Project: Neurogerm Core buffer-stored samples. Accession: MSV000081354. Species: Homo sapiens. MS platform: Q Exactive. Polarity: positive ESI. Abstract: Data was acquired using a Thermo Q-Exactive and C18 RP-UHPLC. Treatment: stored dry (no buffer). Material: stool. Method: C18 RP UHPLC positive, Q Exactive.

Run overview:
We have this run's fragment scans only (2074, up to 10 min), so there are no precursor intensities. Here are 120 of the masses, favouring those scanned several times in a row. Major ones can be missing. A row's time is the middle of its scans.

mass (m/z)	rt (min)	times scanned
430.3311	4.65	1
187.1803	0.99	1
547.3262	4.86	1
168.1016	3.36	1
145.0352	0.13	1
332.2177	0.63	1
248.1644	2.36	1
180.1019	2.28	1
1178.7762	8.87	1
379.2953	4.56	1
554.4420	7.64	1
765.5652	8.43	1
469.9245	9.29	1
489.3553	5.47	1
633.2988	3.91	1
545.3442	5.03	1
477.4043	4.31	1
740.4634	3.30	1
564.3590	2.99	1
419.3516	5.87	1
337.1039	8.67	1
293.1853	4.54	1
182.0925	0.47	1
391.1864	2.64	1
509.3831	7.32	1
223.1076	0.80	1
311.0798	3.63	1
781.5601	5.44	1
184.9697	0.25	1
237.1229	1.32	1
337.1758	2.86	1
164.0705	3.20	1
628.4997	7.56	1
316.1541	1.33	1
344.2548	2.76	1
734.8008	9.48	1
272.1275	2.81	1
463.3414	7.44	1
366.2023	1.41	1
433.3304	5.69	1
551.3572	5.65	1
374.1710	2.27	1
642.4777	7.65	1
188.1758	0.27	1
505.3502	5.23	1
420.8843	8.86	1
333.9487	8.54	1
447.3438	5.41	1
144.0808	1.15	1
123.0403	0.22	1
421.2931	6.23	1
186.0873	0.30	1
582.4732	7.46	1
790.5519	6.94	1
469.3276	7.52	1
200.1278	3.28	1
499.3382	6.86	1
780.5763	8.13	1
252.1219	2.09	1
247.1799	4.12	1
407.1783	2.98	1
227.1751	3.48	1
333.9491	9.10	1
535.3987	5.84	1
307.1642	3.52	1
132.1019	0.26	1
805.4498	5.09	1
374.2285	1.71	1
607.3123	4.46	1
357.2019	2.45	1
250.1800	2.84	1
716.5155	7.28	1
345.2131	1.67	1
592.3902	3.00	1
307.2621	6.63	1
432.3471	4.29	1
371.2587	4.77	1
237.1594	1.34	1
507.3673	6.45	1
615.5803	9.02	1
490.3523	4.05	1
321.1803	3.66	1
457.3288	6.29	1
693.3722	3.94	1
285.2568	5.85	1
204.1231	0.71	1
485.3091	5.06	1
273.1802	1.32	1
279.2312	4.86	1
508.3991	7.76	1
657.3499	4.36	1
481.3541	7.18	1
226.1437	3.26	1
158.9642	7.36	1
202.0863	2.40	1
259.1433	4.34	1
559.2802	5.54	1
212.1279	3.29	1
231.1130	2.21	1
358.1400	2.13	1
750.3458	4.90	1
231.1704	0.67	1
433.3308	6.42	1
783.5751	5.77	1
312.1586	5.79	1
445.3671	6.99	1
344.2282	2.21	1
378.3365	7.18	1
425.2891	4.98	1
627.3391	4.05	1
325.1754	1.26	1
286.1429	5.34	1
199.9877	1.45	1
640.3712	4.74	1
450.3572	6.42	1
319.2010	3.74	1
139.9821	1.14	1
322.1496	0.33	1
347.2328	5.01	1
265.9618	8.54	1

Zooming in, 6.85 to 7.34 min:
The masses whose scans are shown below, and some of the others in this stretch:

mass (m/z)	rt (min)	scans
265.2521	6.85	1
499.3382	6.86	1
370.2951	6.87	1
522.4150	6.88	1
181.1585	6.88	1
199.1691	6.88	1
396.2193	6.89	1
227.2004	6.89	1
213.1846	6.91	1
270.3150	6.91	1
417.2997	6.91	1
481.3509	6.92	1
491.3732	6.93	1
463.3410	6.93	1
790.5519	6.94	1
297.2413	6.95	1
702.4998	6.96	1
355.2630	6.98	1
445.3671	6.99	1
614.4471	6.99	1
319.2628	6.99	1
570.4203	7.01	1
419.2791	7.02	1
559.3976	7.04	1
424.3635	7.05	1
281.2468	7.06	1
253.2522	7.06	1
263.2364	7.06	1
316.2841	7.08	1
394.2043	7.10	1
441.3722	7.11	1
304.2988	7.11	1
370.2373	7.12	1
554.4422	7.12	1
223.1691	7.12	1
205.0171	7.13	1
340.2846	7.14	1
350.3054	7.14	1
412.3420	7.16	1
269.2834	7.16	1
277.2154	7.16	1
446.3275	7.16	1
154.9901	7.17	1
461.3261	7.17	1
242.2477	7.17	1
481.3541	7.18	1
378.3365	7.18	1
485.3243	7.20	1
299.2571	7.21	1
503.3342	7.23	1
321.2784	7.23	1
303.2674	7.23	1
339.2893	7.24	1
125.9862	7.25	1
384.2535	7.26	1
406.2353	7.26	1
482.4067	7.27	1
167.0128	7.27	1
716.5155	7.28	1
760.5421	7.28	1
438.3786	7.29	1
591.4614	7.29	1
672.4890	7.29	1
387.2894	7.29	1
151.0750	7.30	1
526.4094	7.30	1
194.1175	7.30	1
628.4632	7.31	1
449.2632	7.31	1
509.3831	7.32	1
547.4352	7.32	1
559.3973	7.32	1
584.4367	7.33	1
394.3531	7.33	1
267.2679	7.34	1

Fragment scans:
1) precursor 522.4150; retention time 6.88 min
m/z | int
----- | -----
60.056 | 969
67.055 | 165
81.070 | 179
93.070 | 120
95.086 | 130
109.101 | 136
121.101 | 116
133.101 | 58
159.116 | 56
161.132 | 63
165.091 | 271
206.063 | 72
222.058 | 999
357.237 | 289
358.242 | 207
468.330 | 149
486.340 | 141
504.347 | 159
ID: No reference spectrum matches. No formula scored well. Small ions: 161.132 C12H17+, 159.116 C12H15+, 133.101 C10H13+, 121.101 C9H13+, 109.101 C8H13+, 95.086 C7H11+, 93.070 C7H9+, 81.070 C6H9+, 67.055 C5H7+.

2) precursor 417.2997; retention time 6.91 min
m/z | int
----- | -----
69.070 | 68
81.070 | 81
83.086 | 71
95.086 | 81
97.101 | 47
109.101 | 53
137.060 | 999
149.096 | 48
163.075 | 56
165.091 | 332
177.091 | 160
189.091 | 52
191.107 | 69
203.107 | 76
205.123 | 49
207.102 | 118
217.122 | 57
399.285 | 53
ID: Best ion formula, uncertain: C26H41O4+. (p = 0.76).
Peaks:
  217.122 = C14H17O2+
  207.102 = C12H15O3+
  205.123 = C13H17O2+
  203.107 = C13H15O2+
  191.107 = C12H15O2+
  189.091 = C12H13O2+
  177.091 = C11H13O2+
  165.091 = C10H13O2+
  163.075 = C10H11O2+
  149.096 = C10H13O+
  137.060 = C8H9O2+
  109.101 = C8H13+
  97.101 = C7H13+
  95.086 = C7H11+
  83.086 = C6H11+
  81.070 = C6H9+
  69.070 = C5H9+

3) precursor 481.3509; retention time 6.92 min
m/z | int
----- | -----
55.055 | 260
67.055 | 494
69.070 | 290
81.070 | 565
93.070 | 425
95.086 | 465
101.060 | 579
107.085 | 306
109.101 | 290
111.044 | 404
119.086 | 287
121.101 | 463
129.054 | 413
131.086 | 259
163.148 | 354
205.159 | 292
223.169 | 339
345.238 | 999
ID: Best ion formula, uncertain: C28H49O6+. This ion alone may not settle the call. (p = 0.73).
Peaks:
  223.169 = C14H23O2+
  205.159 = C14H21O+
  163.148 = C12H19+
  131.086 = C10H11+
  129.054 = C6H9O3+
  121.101 = C9H13+
  119.086 = C9H11+
  111.044 = C6H7O2+
  109.101 = C8H13+
  107.085 = C8H11+
  101.060 = C5H9O2+
  95.086 = C7H11+
  93.070 = C7H9+
  81.070 = C6H9+
  69.070 = C5H9+
  67.055 = C5H7+
  55.055 = C4H7+

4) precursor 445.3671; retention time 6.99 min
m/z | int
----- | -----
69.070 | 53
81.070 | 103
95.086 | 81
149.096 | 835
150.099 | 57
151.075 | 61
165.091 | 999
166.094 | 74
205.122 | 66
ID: C29H49O3+; most likely C29H48O3 as [M+H]+. No structure assigned. (p = 0.79). Likely class: Prenol lipids.
Candidates for C29H48O3 [M+H]+, with the chance of each:
  0.06 Cc1c(C)c2c(c(C)c1O)CC(=O)C(C)(CCCC(C)CCCC(C)CCCC(C)C)O2
  0.03 Cc1c(C)c2c(c(C)c1O)CCC(C)(CCCC(C)CCCC(C)CCCC(C)C=O)O2 (in silico)
  0.03 Cc1c(C)c2c(c(C)c1O)CCC(C)(C(=O)CCC(C)CCCC(C)CCCC(C)C)O2 (in silico)
  0.88 not listed
Peaks:
  205.122 = C13H17O2+
  165.091 = C10H13O2+
  151.075 = C9H11O2+
  149.096 = C10H13O+
  95.086 = C7H11+
  81.070 = C6H9+
  69.070 = C5H9+

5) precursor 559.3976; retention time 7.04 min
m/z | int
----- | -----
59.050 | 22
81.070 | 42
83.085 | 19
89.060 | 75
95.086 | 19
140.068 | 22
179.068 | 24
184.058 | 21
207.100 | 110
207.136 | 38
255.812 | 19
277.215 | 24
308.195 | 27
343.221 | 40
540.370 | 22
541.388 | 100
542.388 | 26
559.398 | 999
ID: C32H56NaO6+; most likely C32H56O6 as [M+Na]+. No structure assigned. This ion alone may not settle the call. (p = 0.82).
Peaks:
  559.398 = precursor
  541.388 = C32H54NaO5+
  207.136 = C11H20NaO2+
  207.100 = C10H16NaO3+
  179.068 = C8H12NaO3+
  95.086 = C7H11+
  83.085 = C6H11+
  81.070 = C6H9+
  59.050 = C3H7O+

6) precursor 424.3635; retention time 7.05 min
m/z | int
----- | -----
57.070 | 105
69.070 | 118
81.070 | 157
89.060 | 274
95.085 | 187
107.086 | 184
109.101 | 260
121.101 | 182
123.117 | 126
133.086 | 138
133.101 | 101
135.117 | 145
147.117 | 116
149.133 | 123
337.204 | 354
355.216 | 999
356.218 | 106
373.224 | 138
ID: Composition C22H50NO6+; not identified further. (p = 0.96). Likely class: Organooxygen compounds. A better scan would help confirm this.
Peaks:
  149.133 = C11H17+
  147.117 = C11H15+
  135.117 = C10H15+
  133.101 = C10H13+
  123.117 = C9H15+
  121.101 = C9H13+
  109.101 = C8H13+
  107.086 = C8H11+
  95.085 = C7H11+
  81.070 = C6H9+
  69.070 = C5H9+
  57.070 = C4H9+

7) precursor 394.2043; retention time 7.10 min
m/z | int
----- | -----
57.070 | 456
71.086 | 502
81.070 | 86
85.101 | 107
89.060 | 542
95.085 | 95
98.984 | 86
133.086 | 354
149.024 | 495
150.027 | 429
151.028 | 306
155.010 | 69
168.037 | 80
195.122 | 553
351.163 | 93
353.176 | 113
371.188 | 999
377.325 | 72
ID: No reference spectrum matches. No formula scored well. Small ions: 133.086 C6H13O3+, 95.085 C7H11+, 89.060 C4H9O2+, 85.101 C6H13+, 81.070 C6H9+, 71.086 C5H11+, 57.070 C4H9+.

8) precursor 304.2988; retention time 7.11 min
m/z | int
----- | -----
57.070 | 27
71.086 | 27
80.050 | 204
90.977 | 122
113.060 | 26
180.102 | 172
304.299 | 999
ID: [M]+ of C21H38N; probably Cetylpyridinium, CCCCCCCCCCCCCCCC[n+]1ccccc1 or a near isomer.

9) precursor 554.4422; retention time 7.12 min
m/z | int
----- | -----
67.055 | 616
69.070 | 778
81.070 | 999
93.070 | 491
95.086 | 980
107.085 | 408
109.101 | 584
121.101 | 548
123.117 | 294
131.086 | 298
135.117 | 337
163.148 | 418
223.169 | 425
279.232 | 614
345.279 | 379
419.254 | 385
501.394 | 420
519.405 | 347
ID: Appears at about the same time as scan 5, and together they fit one molecule, C32H56O6, as [M+Na]+ there and [M+NH4]+ here. So this ion is probably C32H60NO6+.
Peaks:
  519.405 = C32H55O5+
  501.394 = C32H53O4+
  279.232 = C18H31O2+
  223.169 = C14H23O2+
  163.148 = C12H19+
  135.117 = C10H15+
  131.086 = C10H11+
  123.117 = C9H15+
  121.101 = C9H13+
  109.101 = C8H13+
  107.085 = C8H11+
  95.086 = C7H11+
  93.070 = C7H9+
  81.070 = C6H9+
  69.070 = C5H9+
  67.055 = C5H7+

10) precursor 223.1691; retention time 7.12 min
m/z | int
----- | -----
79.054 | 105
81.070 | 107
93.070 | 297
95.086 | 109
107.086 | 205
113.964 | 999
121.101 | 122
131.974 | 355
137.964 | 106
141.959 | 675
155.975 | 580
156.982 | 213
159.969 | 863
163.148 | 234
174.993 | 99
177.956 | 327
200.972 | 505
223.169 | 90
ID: C14H23O2+; most likely C14H22O2 as [M+H]+. No structure assigned. Some main peaks are unassigned, so the spectrum may be mixed.

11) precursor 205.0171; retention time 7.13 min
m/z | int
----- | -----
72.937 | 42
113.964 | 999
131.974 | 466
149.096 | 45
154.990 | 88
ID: Likely inorganic or metal-containing ion. (p = 0.80)

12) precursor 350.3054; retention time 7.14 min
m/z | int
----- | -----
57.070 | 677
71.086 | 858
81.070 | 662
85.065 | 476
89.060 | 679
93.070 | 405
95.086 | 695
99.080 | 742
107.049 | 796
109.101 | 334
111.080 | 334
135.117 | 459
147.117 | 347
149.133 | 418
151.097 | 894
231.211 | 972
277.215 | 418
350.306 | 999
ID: Best ion formula, uncertain: C22H40NO2+. (p = 0.86).
Peaks:
  350.306 = precursor
  277.215 = C18H29O2+
  231.211 = C17H27+
  149.133 = C11H17+
  147.117 = C11H15+
  135.117 = C10H15+
  111.080 = C7H11O+
  109.101 = C8H13+
  107.049 = C7H7O+
  99.080 = C6H11O+
  95.086 = C7H11+
  93.070 = C7H9+
  85.065 = C5H9O+
  81.070 = C6H9+
  71.086 = C5H11+
  57.070 = C4H9+

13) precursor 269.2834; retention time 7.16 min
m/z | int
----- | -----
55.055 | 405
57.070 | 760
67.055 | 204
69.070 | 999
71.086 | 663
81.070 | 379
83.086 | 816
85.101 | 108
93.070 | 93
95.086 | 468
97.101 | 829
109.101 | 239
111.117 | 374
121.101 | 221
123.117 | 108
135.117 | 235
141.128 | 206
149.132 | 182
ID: Tentatively the lipid FOH 18:1 (C18H36O, [M+H]+). (p = 0.57).
Peaks:
  141.128 = C9H17O+
  123.117 = C9H15+
  111.117 = C8H15+
  109.101 = C8H13+
  97.101 = C7H13+
  95.086 = C7H11+
  85.101 = C6H13+
  83.086 = C6H11+
  81.070 = C6H9+
  71.086 = C5H11+
  69.070 = C5H9+
  67.055 = C5H7+
  57.070 = C4H9+
  55.055 = C4H7+

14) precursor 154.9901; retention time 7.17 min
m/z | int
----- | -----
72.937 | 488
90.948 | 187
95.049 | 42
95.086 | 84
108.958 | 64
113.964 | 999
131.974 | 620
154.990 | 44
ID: Likely inorganic or metal-containing ion. (p = 0.80)

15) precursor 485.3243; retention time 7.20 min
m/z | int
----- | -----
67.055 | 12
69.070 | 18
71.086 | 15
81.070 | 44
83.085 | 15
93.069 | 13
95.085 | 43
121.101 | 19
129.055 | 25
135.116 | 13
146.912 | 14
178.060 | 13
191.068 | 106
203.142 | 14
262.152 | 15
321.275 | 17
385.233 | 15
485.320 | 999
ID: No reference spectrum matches. No formula scored well. Small ions: 135.116 C10H15+, 129.055 C6H9O3+, 121.101 C9H13+, 95.085 C7H11+, 93.069 C7H9+, 83.085 C6H11+, 81.070 C6H9+, 71.086 C5H11+, 69.070 C5H9+, 67.055 C5H7+.

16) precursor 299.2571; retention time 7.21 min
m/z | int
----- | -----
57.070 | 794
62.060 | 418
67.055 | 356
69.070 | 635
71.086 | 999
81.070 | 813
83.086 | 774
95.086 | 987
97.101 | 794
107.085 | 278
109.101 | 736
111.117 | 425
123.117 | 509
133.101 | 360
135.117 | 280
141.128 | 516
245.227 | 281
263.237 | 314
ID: C18H35O3+; most likely C18H34O3 as [M+H]+. No structure assigned. (p = 0.82). Likely class: Fatty Acyls.
Peaks:
  263.237 = C18H31O+
  245.227 = C18H29+
  141.128 = C9H17O+
  135.117 = C10H15+
  133.101 = C10H13+
  123.117 = C9H15+
  111.117 = C8H15+
  109.101 = C8H13+
  107.085 = C8H11+
  97.101 = C7H13+
  95.086 = C7H11+
  83.086 = C6H11+
  81.070 = C6H9+
  71.086 = C5H11+
  69.070 = C5H9+
  67.055 = C5H7+
  57.070 = C4H9+

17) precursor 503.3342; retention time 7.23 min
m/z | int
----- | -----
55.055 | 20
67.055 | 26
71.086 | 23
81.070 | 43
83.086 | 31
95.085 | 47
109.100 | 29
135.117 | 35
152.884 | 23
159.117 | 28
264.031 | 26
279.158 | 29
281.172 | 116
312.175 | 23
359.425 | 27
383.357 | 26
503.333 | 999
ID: C25H52KO7+; most likely C25H52O7 as [M+K]+. No structure assigned. This ion alone may not settle the call. (p = 0.73).
Peaks:
  503.333 = precursor
  159.117 = C12H15+
  135.117 = C10H15+
  109.100 = C8H13+
  95.085 = C7H11+
  83.086 = C6H11+
  81.070 = C6H9+
  71.086 = C5H11+
  67.055 = C5H7+
  55.055 = C4H7+

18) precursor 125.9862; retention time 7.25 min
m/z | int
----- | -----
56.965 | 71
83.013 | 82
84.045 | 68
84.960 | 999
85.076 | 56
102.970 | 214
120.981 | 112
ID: Likely calcium adduct ion: CaC3H4NO2+. (p = 0.65)

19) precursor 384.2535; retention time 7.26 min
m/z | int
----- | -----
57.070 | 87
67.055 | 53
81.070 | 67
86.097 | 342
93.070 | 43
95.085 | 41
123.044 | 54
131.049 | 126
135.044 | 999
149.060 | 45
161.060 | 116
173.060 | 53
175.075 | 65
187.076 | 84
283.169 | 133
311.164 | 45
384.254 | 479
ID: guineensine, C24H33NO3, [M+H]+, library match (level 2). SMILES C(=CC=CC(=O)NCC(C)C)CCCCCCC=Cc1ccc2c(c1)OCO2 The spectrum does not place double bonds or branches. Compound class: Organoheterocyclic compounds / Benzodioxoles.
Peaks:
  384.254 = precursor
  311.164 = C20H23O3+
  283.169 = C19H23O2+
  187.076 = C12H11O2+
  175.075 = C11H11O2+
  173.060 = C11H9O2+
  161.060 = C10H9O2+
  149.060 = C9H9O2+
  135.044 = C8H7O2+
  131.049 = C9H7O+
  123.044 = C7H7O2+
  95.085 = C7H11+
  86.097 = C5H12N+
  81.070 = C6H9+
  67.055 = C5H7+
  57.070 = C4H9+

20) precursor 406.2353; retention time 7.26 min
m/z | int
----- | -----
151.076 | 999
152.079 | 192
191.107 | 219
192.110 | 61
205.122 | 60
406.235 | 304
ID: Elutes with scan 19, and the two masses fit one molecule, C24H33NO3, as [M+H]+ there and [M+Na]+ here. Tentatively guineensine, CC(C)CNC(=O)C=CC=CCCCCCCC=Cc1ccc2c(c1)OCO2 or a related isomer (C24H33NO3, [M+Na]+). (p = 0.64). Likely class: Benzodioxoles. This ion alone may not settle the call.
Peaks:
  406.235 = precursor
  205.122 = C13H17O2+
  191.107 = C12H15O2+
  151.076 = C9H11O2+

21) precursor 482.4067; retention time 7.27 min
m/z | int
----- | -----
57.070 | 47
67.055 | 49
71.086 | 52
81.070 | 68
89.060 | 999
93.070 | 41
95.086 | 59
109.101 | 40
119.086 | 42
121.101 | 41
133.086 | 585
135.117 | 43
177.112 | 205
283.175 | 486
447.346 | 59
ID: Comes out with scan 17, and together they fit one molecule, C25H52O7, as [M+K]+ there and [M+NH4]+ here. That would make the ion C25H56NO7+.
Candidates for C25H52O7 [M+NH4]+, with the chance of each:
  0.13 CCCCCCCCCCCCCOCCOCCOCCOCCOCCOCCO
  0.07 CCCCCCCCCCCC(C)OCCOCCOCCOCCOCCOCCO (in silico)
  0.80 not listed
Peaks:
  283.175 = C12H27O7+
  135.117 = C10H15+
  121.101 = C9H13+
  119.086 = C9H11+
  109.101 = C8H13+
  95.086 = C7H11+
  93.070 = C7H9+
  81.070 = C6H9+
  71.086 = C5H11+
  67.055 = C5H7+
  57.070 = C4H9+

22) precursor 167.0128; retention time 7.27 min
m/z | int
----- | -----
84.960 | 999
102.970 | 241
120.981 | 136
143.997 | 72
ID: Likely inorganic or metal-containing ion. (p = 0.80)

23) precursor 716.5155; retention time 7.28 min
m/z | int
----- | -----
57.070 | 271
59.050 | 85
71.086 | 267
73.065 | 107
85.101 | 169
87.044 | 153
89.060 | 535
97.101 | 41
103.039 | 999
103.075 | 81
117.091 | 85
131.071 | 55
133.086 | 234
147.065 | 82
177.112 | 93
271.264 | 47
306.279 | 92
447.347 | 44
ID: Tentatively CCCCCCCCCCCCCOCCOCCOCCOCCOCCOCCOCCOCCOCCOCCOCC(=O)O or a related isomer (C35H70O13, [M+NH4]+). (p = 0.58). Likely class: Carboxylic acids and derivatives.
Peaks:
  306.279 = C20H36NO+
  271.264 = C17H35O2+
  177.112 = C8H17O4+
  147.065 = C6H11O4+
  133.086 = C6H13O3+
  131.071 = C6H11O3+
  117.091 = C6H13O2+
  103.075 = C5H11O2+
  103.039 = C4H7O3+
  97.101 = C7H13+
  89.060 = C4H9O2+
  87.044 = C4H7O2+
  85.101 = C6H13+
  73.065 = C4H9O+
  71.086 = C5H11+
  59.050 = C3H7O+
  57.070 = C4H9+

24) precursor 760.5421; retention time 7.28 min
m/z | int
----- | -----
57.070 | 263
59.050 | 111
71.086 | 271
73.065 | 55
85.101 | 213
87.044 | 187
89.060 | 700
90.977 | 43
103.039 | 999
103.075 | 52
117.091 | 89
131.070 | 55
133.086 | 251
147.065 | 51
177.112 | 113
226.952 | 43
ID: Tentatively CCCCCCCCCCCCCOCCOCCOCCOCCOCCOCCOCCOCCOCCOCCOCCOCC(=O)O or a related isomer (C37H74O14, [M+NH4]+). (p = 0.57). Likely class: Carboxylic acids and derivatives.
Peaks:
  177.112 = C8H17O4+
  147.065 = C6H11O4+
  133.086 = C6H13O3+
  131.070 = C6H11O3+
  117.091 = C6H13O2+
  103.075 = C5H11O2+
  103.039 = C4H7O3+
  89.060 = C4H9O2+
  87.044 = C4H7O2+
  85.101 = C6H13+
  73.065 = C4H9O+
  71.086 = C5H11+
  59.050 = C3H7O+
  57.070 = C4H9+

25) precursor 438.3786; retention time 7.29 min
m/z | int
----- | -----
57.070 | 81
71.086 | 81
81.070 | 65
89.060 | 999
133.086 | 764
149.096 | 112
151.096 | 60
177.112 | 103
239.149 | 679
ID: C23H52NO6+; most likely C23H48O6 as [M+NH4]+. No structure assigned. (p = 0.88). Likely class: Organooxygen compounds.
Candidates for C23H48O6 [M+NH4]+, with the chance of each:
  0.13 2-[2-[2-[2-(2-tridecoxyethoxy)ethoxy]ethoxy]ethoxy]ethanol, CCCCCCCCCCCCCOCCOCCOCCOCCOCCO
  0.08 CCCCCCCCCCCC(C)OCCOCCOCCOCCOCCO (in silico)
  0.03 CCCCCCCC(CCCCC)OCCOCCOCCOCCOCCO
  0.76 not listed
Peaks:
  239.149 = C10H23O6+
  151.096 = C6H15O4+
  149.096 = C10H13O+
  81.070 = C6H9+
  71.086 = C5H11+
  57.070 = C4H9+

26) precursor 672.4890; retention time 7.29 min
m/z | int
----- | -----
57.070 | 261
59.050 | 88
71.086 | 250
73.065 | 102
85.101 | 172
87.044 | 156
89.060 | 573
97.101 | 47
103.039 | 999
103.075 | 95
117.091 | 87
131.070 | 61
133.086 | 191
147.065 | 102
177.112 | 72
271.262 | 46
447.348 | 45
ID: Tentatively CCCCCCCCCCCCCOCCOCCOCCOCCOCCOCCOCCOCCOCCOCC(=O)O or a related isomer (C33H66O12, [M+NH4]+). (p = 0.53). Likely class: Carboxylic acids and derivatives.
Peaks:
  271.262 = C17H35O2+
  177.112 = C8H17O4+
  147.065 = C6H11O4+
  133.086 = C6H13O3+
  131.070 = C6H11O3+
  117.091 = C6H13O2+
  103.075 = C5H11O2+
  103.039 = C4H7O3+
  97.101 = C7H13+
  89.060 = C4H9O2+
  87.044 = C4H7O2+
  85.101 = C6H13+
  73.065 = C4H9O+
  71.086 = C5H11+
  59.050 = C3H7O+
  57.070 = C4H9+

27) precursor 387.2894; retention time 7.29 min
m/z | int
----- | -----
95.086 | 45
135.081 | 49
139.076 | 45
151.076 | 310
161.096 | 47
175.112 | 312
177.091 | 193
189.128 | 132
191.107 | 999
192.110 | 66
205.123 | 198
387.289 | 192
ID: Best ion formula, uncertain: C25H39O3+. (p = 0.89).
Peaks:
  387.289 = precursor
  205.123 = C13H17O2+
  191.107 = C12H15O2+
  189.128 = C13H17O+
  177.091 = C11H13O2+
  175.112 = C12H15O+
  161.096 = C11H13O+
  151.076 = C9H11O2+
  139.076 = C8H11O2+
  135.081 = C9H11O+
  95.086 = C7H11+

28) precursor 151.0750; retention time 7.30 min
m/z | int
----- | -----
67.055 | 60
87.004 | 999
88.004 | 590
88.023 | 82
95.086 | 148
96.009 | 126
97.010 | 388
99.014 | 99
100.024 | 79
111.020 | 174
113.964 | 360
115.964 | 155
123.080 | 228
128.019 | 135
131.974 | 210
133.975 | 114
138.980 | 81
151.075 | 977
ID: Best ion formula, uncertain: C9H11O2+. This spectrum alone may not be enough to confirm it. Some main peaks are unassigned, so the spectrum may be mixed.

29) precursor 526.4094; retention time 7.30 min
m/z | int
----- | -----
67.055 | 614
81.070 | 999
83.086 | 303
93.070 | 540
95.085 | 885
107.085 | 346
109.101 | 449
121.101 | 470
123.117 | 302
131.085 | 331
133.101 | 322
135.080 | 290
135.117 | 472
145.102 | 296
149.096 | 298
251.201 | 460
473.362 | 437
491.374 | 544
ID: Best ion formula, uncertain: C30H56NO6+. (p = 0.59).
Peaks:
  491.374 = C30H51O5+
  473.362 = C30H49O4+
  251.201 = C16H27O2+
  149.096 = C10H13O+
  145.102 = C11H13+
  135.117 = C10H15+
  135.080 = C9H11O+
  133.101 = C10H13+
  131.085 = C10H11+
  123.117 = C9H15+
  121.101 = C9H13+
  109.101 = C8H13+
  107.085 = C8H11+
  95.085 = C7H11+
  93.070 = C7H9+
  83.086 = C6H11+
  81.070 = C6H9+
  67.055 = C5H7+

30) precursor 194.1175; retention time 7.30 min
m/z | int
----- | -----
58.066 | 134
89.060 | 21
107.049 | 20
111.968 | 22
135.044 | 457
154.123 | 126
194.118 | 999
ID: [M]+ of C11H16NO2; best candidate, uncertain: (4-carboxyphenyl)methyl-trimethylazanium, C[N+](C)(C)Cc1ccc(C(=O)O)cc1. (p = 0.56).
Candidates for C11H16NO2 [M]+, with the chance of each:
  0.56 (4-carboxyphenyl)methyl-trimethylazanium, C[N+](C)(C)Cc1ccc(C(=O)O)cc1
  0.06 (3-carboxyphenyl)methyl-trimethylazanium, C[N+](C)(C)Cc1cccc(C(=O)O)c1
  0.38 not listed
Peaks:
  194.118 = precursor
  135.044 = C8H7O2+
  107.049 = C7H7O+
  58.066 = C3H8N+

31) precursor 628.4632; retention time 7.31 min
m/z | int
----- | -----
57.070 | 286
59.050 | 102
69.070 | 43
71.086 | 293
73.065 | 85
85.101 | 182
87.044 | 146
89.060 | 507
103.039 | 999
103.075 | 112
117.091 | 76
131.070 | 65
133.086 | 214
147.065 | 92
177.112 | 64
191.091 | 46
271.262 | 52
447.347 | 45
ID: Tentatively CCCCCCCCCCCCCOCCOCCOCCOCCOCCOCCOCCOCCOCC(=O)O or a related isomer (C31H62O11, [M+NH4]+). (p = 0.57). Likely class: Carboxylic acids and derivatives.
Peaks:
  271.262 = C17H35O2+
  191.091 = C8H15O5+
  177.112 = C8H17O4+
  147.065 = C6H11O4+
  133.086 = C6H13O3+
  131.070 = C6H11O3+
  117.091 = C6H13O2+
  103.075 = C5H11O2+
  103.039 = C4H7O3+
  89.060 = C4H9O2+
  87.044 = C4H7O2+
  85.101 = C6H13+
  73.065 = C4H9O+
  71.086 = C5H11+
  69.070 = C5H9+
  59.050 = C3H7O+
  57.070 = C4H9+

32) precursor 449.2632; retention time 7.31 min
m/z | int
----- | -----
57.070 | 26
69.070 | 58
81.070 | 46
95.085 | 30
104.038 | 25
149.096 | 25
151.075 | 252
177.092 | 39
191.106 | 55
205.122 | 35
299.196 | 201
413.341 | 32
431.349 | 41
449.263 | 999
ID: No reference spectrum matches. No formula scored well. Small ions: 149.096 C10H13O+, 95.085 C7H11+, 81.070 C6H9+, 69.070 C5H9+, 57.070 C4H9+.

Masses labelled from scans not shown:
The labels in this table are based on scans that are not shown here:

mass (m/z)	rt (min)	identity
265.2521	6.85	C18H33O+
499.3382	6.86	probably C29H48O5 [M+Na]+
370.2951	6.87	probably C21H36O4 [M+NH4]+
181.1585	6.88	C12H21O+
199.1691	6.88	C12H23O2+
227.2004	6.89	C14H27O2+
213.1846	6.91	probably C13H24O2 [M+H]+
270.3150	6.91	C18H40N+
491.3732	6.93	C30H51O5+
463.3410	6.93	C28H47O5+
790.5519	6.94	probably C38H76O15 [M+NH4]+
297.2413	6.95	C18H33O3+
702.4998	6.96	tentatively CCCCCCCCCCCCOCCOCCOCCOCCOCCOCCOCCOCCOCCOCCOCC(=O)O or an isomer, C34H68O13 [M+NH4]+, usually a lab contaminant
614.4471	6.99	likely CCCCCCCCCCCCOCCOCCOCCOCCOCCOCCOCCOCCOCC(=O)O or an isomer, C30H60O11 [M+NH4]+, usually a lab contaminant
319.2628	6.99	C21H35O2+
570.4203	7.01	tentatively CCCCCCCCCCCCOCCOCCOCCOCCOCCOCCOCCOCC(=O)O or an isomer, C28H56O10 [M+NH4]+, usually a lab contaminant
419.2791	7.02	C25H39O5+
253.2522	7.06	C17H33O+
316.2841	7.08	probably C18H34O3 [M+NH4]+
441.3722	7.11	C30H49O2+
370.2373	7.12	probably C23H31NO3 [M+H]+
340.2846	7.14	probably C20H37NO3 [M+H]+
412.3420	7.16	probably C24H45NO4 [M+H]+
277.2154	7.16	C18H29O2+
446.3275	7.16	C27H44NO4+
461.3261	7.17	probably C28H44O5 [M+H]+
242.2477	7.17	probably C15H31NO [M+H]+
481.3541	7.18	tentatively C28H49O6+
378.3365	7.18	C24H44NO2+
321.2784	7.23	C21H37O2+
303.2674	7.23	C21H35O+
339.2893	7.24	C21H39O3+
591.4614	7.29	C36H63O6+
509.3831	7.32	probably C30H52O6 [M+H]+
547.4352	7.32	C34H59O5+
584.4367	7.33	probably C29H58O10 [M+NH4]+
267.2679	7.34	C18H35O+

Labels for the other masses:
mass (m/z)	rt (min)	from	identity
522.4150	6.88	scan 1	unassigned
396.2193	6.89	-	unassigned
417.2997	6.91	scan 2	tentatively C26H41O4+
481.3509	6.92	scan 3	tentatively C28H49O6+
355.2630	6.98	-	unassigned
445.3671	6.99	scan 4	probably C29H48O3 [M+H]+
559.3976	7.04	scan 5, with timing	probably [M+Na]+ of the molecule that gives 554.4422 (C32H56O6)
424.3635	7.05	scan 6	probably C22H50NO6+
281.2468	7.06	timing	probably [M+H-H2O]+ of the molecule that gives 316.2841 (C18H34O3)
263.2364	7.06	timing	probably [M+H-2H2O]+ of the molecule that gives 316.2841 (C18H34O3)
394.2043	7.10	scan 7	unassigned
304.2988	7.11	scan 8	likely Cetylpyridinium or an isomer, C21H38N [M]+, usually a lab contaminant
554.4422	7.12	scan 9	probably C32H56O6 [M+NH4]+
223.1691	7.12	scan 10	probably C14H22O2 [M+H]+ (the spectrum may be mixed)
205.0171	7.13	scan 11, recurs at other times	probably an inorganic or metal-containing ion (perhaps background, or a peak's tail)
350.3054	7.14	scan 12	tentatively C22H40NO2+
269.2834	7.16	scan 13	tentatively FOH 18:1, C18H36O [M+H]+
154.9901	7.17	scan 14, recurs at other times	probably an inorganic or metal-containing ion (perhaps background, or a peak's tail)
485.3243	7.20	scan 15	unassigned
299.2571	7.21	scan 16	probably C18H34O3 [M+H]+
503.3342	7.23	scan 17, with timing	probably [M+K]+ of the molecule that gives 482.4067 (C25H52O7)
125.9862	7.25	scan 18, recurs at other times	probably a calcium adduct ion (perhaps background, or a peak's tail)
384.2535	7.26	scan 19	putatively guineensine or an isomer, C24H33NO3 [M+H]+
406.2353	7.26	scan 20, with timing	probably [M+Na]+ of the molecule that gives 384.2535 (putatively guineensine or an isomer)
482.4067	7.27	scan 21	probably C25H52O7 [M+NH4]+
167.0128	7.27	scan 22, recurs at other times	probably an inorganic or metal-containing ion (perhaps background, or a peak's tail)
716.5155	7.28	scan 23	tentatively CCCCCCCCCCCCCOCCOCCOCCOCCOCCOCCOCCOCCOCCOCCOCC(=O)O or an isomer, C35H70O13 [M+NH4]+, usually a lab contaminant
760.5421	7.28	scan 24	tentatively CCCCCCCCCCCCCOCCOCCOCCOCCOCCOCCOCCOCCOCCOCCOCCOCC(=O)O or an isomer, C37H74O14 [M+NH4]+, usually a lab contaminant
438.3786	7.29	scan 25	probably C23H48O6 [M+NH4]+
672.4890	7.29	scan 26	tentatively CCCCCCCCCCCCCOCCOCCOCCOCCOCCOCCOCCOCCOCCOCC(=O)O or an isomer, C33H66O12 [M+NH4]+, usually a lab contaminant
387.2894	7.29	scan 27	tentatively C25H39O3+
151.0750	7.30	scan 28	tentatively C9H11O2+ (the spectrum may be mixed)
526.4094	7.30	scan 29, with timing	probably [M+NH4]+ of the molecule that gives 509.3831 (C30H52O6)
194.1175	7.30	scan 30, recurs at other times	tentatively (4-carboxyphenyl)methyl-trimethylazanium, C11H16NO2 [M]+, usually a lab contaminant (perhaps background, or a peak's tail)
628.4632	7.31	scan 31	tentatively CCCCCCCCCCCCCOCCOCCOCCOCCOCCOCCOCCOCCOCC(=O)O or an isomer, C31H62O11 [M+NH4]+, usually a lab contaminant
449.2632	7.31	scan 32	unassigned
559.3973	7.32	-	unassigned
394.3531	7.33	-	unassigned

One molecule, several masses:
- At 7.08 min, 3 masses probably come from one molecule, C18H34O3: 316.2841 [M+NH4]+, 281.2468 [M+H-H2O]+ and 263.2364 [M+H-2H2O]+.
- At 7.12 min, 2 masses probably come from one molecule, C32H56O6: 554.4422 [M+NH4]+ and 559.3976 [M+Na]+.
- At 7.26 min, 2 masses probably come from one molecule, putatively guineensine or an isomer (C24H33NO3): 384.2535 [M+H]+ and 406.2353 [M+Na]+.
- At 7.27 min, 2 masses probably come from one molecule, C25H52O7: 482.4067 [M+NH4]+ and 503.3342 [M+K]+.
- At 7.32 min, 2 masses probably come from one molecule, C30H52O6: 509.3831 [M+H]+ and 526.4094 [M+NH4]+.